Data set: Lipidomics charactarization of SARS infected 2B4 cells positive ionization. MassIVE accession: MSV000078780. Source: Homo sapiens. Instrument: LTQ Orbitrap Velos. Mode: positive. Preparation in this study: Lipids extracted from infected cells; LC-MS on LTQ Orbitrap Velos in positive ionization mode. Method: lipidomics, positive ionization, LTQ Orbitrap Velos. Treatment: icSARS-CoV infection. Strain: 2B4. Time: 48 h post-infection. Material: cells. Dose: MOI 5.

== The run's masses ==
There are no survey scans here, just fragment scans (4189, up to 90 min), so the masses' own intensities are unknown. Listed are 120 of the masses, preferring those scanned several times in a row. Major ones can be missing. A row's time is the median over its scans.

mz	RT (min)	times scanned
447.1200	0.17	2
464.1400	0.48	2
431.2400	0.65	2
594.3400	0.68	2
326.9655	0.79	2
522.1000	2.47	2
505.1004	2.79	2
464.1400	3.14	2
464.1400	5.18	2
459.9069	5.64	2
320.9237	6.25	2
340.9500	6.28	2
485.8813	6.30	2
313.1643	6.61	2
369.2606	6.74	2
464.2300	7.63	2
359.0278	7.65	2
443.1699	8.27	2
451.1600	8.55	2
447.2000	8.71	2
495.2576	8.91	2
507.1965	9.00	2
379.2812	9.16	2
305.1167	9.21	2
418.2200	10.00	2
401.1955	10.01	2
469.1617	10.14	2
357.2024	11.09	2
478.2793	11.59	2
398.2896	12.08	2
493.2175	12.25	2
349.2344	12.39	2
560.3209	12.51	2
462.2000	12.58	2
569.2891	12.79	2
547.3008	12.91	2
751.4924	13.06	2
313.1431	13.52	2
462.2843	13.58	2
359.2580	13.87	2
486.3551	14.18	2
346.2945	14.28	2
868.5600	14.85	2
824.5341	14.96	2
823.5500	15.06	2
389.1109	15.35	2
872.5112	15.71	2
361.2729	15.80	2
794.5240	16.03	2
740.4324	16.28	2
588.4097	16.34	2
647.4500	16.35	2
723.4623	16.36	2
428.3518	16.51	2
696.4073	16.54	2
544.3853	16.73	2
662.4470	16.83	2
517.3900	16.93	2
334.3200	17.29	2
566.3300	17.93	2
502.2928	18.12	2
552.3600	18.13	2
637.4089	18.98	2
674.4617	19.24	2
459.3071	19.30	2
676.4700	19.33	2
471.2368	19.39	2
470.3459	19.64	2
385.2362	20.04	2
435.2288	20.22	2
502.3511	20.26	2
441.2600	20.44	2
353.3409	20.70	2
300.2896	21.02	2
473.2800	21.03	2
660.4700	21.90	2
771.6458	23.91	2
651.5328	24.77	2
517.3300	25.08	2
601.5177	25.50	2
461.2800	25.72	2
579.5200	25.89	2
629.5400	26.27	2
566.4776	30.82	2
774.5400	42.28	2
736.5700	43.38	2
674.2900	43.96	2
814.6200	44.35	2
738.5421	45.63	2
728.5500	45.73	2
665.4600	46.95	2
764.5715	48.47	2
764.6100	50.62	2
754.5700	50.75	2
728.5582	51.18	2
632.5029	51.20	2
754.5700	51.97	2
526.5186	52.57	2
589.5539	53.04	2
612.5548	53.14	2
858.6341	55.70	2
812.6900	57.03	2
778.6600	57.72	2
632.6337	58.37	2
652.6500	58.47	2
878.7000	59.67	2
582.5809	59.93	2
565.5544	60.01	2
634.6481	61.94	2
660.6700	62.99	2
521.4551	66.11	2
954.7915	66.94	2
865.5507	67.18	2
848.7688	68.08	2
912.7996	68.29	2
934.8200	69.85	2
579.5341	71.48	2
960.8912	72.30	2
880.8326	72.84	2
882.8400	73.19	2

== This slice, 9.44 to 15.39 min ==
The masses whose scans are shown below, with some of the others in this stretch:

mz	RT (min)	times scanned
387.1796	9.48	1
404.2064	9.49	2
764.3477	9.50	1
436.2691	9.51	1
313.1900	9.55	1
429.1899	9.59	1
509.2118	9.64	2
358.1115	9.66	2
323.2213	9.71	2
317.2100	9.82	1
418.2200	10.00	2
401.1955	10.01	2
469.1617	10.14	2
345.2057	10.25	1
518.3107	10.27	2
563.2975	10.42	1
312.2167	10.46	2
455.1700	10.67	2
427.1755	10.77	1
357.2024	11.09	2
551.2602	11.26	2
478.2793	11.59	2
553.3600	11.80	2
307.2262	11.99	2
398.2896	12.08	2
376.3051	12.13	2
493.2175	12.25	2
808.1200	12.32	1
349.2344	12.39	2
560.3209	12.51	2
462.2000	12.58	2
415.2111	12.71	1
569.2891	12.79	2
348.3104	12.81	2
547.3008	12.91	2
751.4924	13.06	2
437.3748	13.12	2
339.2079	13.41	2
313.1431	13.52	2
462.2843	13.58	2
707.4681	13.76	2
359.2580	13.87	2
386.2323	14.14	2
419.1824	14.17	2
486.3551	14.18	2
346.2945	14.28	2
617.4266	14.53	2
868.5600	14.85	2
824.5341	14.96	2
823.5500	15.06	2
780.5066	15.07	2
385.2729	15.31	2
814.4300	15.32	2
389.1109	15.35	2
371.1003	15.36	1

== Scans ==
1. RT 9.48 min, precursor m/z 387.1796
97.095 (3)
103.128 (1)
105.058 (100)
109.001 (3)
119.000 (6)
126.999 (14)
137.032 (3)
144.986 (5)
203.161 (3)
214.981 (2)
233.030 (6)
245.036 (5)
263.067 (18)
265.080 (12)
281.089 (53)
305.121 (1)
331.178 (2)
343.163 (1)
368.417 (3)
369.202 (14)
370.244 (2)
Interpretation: Best ion formula, uncertain: C22H27O6+. A better scan would help confirm this. Much of the strong signal is not assigned to this ion.

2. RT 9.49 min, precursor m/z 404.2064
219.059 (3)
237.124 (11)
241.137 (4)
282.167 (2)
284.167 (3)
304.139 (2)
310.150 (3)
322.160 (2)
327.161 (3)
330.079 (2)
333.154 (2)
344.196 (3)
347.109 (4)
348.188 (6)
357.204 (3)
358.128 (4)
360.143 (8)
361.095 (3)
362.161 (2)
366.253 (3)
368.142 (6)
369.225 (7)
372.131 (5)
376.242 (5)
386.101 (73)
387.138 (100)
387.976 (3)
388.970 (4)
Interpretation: Best ion formula, uncertain: C22H30NO6+. A better scan would help confirm this. Much of the strong signal is not assigned to this ion.

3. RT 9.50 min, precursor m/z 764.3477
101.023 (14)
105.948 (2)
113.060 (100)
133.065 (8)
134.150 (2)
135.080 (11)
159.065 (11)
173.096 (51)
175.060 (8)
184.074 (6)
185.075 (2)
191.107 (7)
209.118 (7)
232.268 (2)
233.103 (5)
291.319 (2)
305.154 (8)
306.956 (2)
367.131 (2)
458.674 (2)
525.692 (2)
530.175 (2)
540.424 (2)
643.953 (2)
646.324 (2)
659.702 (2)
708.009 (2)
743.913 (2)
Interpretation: Ion C38H54NO15+, likely [M+NH4]+ of C38H50O15; structure open. Confidence 0.72.

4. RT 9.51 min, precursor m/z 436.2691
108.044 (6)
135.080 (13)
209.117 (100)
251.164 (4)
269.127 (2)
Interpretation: [M+NH4]+ of C24H34O6, probably CC(C)OCC(O)COc1ccc(C(C)(C)c2ccc(OCC(O)CO)cc2)cc1. Confidence 0.78. Likely class: Benzene and substituted derivatives.
Possible structures for C24H34O6 [M+NH4]+ (probability):
- 78% CC(C)OCC(O)COc1ccc(C(C)(C)c2ccc(OCC(O)CO)cc2)cc1
- 22% something else

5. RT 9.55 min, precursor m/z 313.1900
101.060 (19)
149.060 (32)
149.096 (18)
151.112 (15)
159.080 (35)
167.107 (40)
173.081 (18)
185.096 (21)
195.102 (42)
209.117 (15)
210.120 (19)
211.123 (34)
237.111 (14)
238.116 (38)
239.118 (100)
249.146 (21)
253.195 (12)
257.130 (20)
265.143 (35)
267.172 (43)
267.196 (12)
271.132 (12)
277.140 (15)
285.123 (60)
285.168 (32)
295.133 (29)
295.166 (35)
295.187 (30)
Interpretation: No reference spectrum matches. No confident formula. By mass alone: 151.112 C10H15O+, 101.060 C5H9O2+.

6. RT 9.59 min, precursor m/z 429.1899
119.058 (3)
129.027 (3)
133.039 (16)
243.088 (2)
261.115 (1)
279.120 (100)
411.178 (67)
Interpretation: Ion formula C24H29O7+; adduct and structure open. A better scan would help confirm this.

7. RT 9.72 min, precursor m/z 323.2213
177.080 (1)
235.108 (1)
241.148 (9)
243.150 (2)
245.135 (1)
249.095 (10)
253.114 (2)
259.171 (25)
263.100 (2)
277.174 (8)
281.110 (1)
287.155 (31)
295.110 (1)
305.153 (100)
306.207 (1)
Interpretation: Ion formula C19H31O4+; adduct and structure open. A better scan would help confirm this. Much of the strong signal is not assigned to this ion.

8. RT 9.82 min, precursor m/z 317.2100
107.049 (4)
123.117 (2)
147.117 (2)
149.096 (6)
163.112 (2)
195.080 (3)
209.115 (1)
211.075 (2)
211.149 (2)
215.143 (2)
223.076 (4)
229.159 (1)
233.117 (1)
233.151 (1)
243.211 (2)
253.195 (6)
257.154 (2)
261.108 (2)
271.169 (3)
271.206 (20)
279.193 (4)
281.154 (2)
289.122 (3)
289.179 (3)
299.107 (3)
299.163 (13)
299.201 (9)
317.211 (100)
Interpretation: Ion C20H29O3+, likely [M+H]+ of C20H28O3; structure open. Confidence 0.77.

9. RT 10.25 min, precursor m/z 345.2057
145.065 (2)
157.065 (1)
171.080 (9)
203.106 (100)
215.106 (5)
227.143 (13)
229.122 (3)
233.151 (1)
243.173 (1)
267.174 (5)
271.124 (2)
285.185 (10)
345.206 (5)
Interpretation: Ion C21H29O4+, likely [M+H]+ of C21H28O4; structure open. Confidence 0.99. Likely class: Prenol lipids.
Possible structures for C21H28O4 [M+H]+ (probability):
- 38% Methyl 15-hydroxy-7-oxodehydroabietate, COC(=O)C1(C)CCCC2(C)c3ccc(C(C)(C)O)cc3C(=O)CC12
- 27% COC(=O)C1(C)CCCC2(C)c3cc(OC)c(C(C)=O)cc3CCC12
- 5% COC(=O)C1(C)CCCC2(C)c3cc(O)c(C(C)C)cc3C(=O)CC12
- 30% something else

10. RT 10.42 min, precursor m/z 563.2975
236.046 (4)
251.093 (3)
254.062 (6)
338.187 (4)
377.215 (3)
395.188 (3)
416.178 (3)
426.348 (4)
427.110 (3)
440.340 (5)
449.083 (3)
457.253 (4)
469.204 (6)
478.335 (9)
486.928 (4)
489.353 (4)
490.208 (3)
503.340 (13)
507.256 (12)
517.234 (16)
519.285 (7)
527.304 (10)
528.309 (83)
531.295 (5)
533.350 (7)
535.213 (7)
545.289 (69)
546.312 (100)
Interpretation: Best ion formula, uncertain: C32H44NaO7+. Confidence 0.53.

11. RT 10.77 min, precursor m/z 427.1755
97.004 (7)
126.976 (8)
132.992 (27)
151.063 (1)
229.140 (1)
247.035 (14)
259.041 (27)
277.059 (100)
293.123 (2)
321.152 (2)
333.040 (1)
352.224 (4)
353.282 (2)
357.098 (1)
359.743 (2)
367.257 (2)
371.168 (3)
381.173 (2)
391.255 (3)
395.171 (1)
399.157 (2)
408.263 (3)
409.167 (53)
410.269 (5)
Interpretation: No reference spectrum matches. Candidate ion formulas, none certain: C20H26F3N4OS+ 0.11.

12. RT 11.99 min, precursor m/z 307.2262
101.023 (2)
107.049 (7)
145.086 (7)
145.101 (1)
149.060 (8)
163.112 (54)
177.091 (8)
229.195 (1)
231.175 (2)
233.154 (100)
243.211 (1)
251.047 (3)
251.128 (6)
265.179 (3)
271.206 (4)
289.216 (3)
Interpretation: Ion formula C19H31O3+; adduct and structure open. Confidence 1.00.

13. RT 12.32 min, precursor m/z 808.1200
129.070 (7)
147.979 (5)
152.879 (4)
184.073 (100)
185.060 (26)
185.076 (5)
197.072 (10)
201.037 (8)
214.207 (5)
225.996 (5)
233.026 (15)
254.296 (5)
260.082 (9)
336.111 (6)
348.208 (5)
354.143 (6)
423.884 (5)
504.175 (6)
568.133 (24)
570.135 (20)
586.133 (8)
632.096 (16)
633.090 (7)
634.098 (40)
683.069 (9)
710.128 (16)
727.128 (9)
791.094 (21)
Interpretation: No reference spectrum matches. No confident formula. Neutral losses: NH3 to 791.094. By mass alone: 129.070 C10H9+.

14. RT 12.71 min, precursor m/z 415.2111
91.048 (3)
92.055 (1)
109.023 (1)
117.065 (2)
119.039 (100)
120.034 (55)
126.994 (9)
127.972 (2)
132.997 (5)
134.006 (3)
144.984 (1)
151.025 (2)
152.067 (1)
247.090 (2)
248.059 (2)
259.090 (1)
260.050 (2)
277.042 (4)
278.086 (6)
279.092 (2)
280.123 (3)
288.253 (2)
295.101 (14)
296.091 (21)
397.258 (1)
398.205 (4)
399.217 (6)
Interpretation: Best ion formula, uncertain: C24H31O6+. This ion alone may not settle the call. Much of the strong signal is not assigned to this ion.

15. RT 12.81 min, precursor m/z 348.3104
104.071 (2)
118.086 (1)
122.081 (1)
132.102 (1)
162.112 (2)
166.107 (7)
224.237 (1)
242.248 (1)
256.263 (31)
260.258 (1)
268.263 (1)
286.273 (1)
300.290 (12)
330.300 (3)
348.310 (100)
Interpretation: Ion C19H42NO4+, likely [M+H]+ of C19H41NO4; structure open. Confidence 0.84. Likely class: Organonitrogen compounds.
Possible structures for C19H41NO4 [M+H]+ (probability):
- 20% CCCCCCCCCCCCC[N+]([O-])(CCO)CCOCCO (in silico)
- 80% something else

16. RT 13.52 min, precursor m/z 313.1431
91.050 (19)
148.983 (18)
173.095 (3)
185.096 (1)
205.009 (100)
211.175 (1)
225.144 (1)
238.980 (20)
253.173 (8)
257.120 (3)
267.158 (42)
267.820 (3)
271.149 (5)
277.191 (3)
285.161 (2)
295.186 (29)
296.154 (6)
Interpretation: Ion formula C19H21O4+; adduct and structure open. A better scan would help confirm this. Much of the strong signal is not assigned to this ion.

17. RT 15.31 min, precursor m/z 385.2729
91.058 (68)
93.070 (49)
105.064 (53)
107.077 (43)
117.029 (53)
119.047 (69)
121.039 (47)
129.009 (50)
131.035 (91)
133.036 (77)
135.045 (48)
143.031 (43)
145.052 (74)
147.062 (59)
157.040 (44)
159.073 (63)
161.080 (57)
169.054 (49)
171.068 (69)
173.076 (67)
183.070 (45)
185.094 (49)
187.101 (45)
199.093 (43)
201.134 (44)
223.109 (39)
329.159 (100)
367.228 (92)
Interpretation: Best ion formula, uncertain: C25H37O3+. A better scan would help confirm this. Much of the strong signal is not assigned to this ion.

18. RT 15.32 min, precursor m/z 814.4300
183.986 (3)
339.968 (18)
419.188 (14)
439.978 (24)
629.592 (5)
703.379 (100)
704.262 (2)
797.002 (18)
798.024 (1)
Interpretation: [M+NH4]+ of C51H56O8; best candidate, uncertain: CC(C)(c1ccc(O)cc1)c1ccc(OCC(O)COc2ccc(C(C)(C)c3ccc(OCC(O)COc4ccc(C(C)(C)c5ccc(O)cc5)cc4)cc3)cc2)cc1. Confidence 0.67. Likely class: Benzene and substituted derivatives. A better scan would help confirm this.
Possible structures for C51H56O8 [M+NH4]+ (probability):
- 67% CC(C)(c1ccc(O)cc1)c1ccc(OCC(O)COc2ccc(C(C)(C)c3ccc(OCC(O)COc4ccc(C(C)(C)c5ccc(O)cc5)cc4)cc3)cc2)cc1
- 33% something else

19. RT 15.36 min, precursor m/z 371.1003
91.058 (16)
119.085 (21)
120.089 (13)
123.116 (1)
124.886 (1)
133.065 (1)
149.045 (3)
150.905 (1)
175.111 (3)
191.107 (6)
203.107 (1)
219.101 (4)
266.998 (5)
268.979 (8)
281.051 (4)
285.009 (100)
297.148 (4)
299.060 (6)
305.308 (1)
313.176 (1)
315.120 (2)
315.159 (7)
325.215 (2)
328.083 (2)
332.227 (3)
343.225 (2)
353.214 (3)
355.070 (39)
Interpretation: Reads as siloxane background ion. A better scan would help confirm this. Confidence 0.93.

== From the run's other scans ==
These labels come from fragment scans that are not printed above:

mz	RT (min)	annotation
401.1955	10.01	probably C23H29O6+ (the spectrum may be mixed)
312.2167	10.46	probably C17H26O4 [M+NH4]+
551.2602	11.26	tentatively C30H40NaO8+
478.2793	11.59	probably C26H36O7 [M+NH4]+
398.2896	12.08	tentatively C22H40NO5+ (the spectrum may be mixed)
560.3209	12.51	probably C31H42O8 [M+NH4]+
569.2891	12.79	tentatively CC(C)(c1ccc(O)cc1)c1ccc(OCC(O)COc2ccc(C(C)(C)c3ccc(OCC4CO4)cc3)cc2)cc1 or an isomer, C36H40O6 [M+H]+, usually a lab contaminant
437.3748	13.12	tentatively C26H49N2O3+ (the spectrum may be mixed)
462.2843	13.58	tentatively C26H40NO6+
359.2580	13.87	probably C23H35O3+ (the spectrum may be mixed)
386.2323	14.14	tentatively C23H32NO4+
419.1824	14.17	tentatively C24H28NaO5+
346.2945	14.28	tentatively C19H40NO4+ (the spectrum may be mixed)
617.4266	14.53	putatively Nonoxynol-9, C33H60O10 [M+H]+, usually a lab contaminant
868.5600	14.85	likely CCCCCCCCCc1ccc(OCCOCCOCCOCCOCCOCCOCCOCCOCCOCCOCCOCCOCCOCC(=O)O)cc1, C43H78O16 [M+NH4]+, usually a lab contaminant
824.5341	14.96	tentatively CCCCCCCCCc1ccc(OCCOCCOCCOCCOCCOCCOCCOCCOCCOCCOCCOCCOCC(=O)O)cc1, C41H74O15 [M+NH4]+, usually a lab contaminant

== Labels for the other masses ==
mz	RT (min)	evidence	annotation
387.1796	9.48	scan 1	tentatively C22H27O6+ (the spectrum may be mixed)
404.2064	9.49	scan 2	tentatively C22H30NO6+ (the spectrum may be mixed)
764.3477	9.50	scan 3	probably C38H50O15 [M+NH4]+
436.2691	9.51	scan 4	likely CC(C)OCC(O)COc1ccc(C(C)(C)c2ccc(OCC(O)CO)cc2)cc1, C24H34O6 [M+NH4]+, usually a lab contaminant
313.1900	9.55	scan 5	unassigned
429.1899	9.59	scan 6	probably C24H29O7+
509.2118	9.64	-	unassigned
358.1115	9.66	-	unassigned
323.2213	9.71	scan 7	probably C19H31O4+ (the spectrum may be mixed)
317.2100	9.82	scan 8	probably C20H28O3 [M+H]+
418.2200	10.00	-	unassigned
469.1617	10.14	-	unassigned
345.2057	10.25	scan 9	probably C21H28O4 [M+H]+
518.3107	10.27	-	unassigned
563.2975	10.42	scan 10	tentatively C32H44NaO7+
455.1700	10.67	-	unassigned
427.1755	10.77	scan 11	unassigned
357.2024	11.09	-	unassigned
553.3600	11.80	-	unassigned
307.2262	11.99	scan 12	C19H31O3+
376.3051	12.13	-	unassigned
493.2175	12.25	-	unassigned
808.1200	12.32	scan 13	unassigned
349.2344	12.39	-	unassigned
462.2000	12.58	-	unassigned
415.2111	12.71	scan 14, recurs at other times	tentatively C24H31O6+ (the spectrum may be mixed) (perhaps background, or a peak's tail)
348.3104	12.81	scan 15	probably C19H41NO4 [M+H]+
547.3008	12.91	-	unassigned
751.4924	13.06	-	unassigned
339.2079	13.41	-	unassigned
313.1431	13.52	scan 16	probably C19H21O4+ (the spectrum may be mixed)
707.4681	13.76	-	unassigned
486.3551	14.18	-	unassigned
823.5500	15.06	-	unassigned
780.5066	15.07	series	likely an ethoxylated polymer, in a series 44.026 Da apart in neutral mass
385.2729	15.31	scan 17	tentatively C25H37O3+ (the spectrum may be mixed)
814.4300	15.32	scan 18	tentatively CC(C)(c1ccc(O)cc1)c1ccc(OCC(O)COc2ccc(C(C)(C)c3ccc(OCC(O)COc4ccc(C(C)(C)c5ccc(O)cc5)cc4)cc3)cc2)cc1, C51H56O8 [M+NH4]+, usually a lab contaminant
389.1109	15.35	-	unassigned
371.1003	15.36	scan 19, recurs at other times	probably a siloxane background ion (perhaps background, or a peak's tail)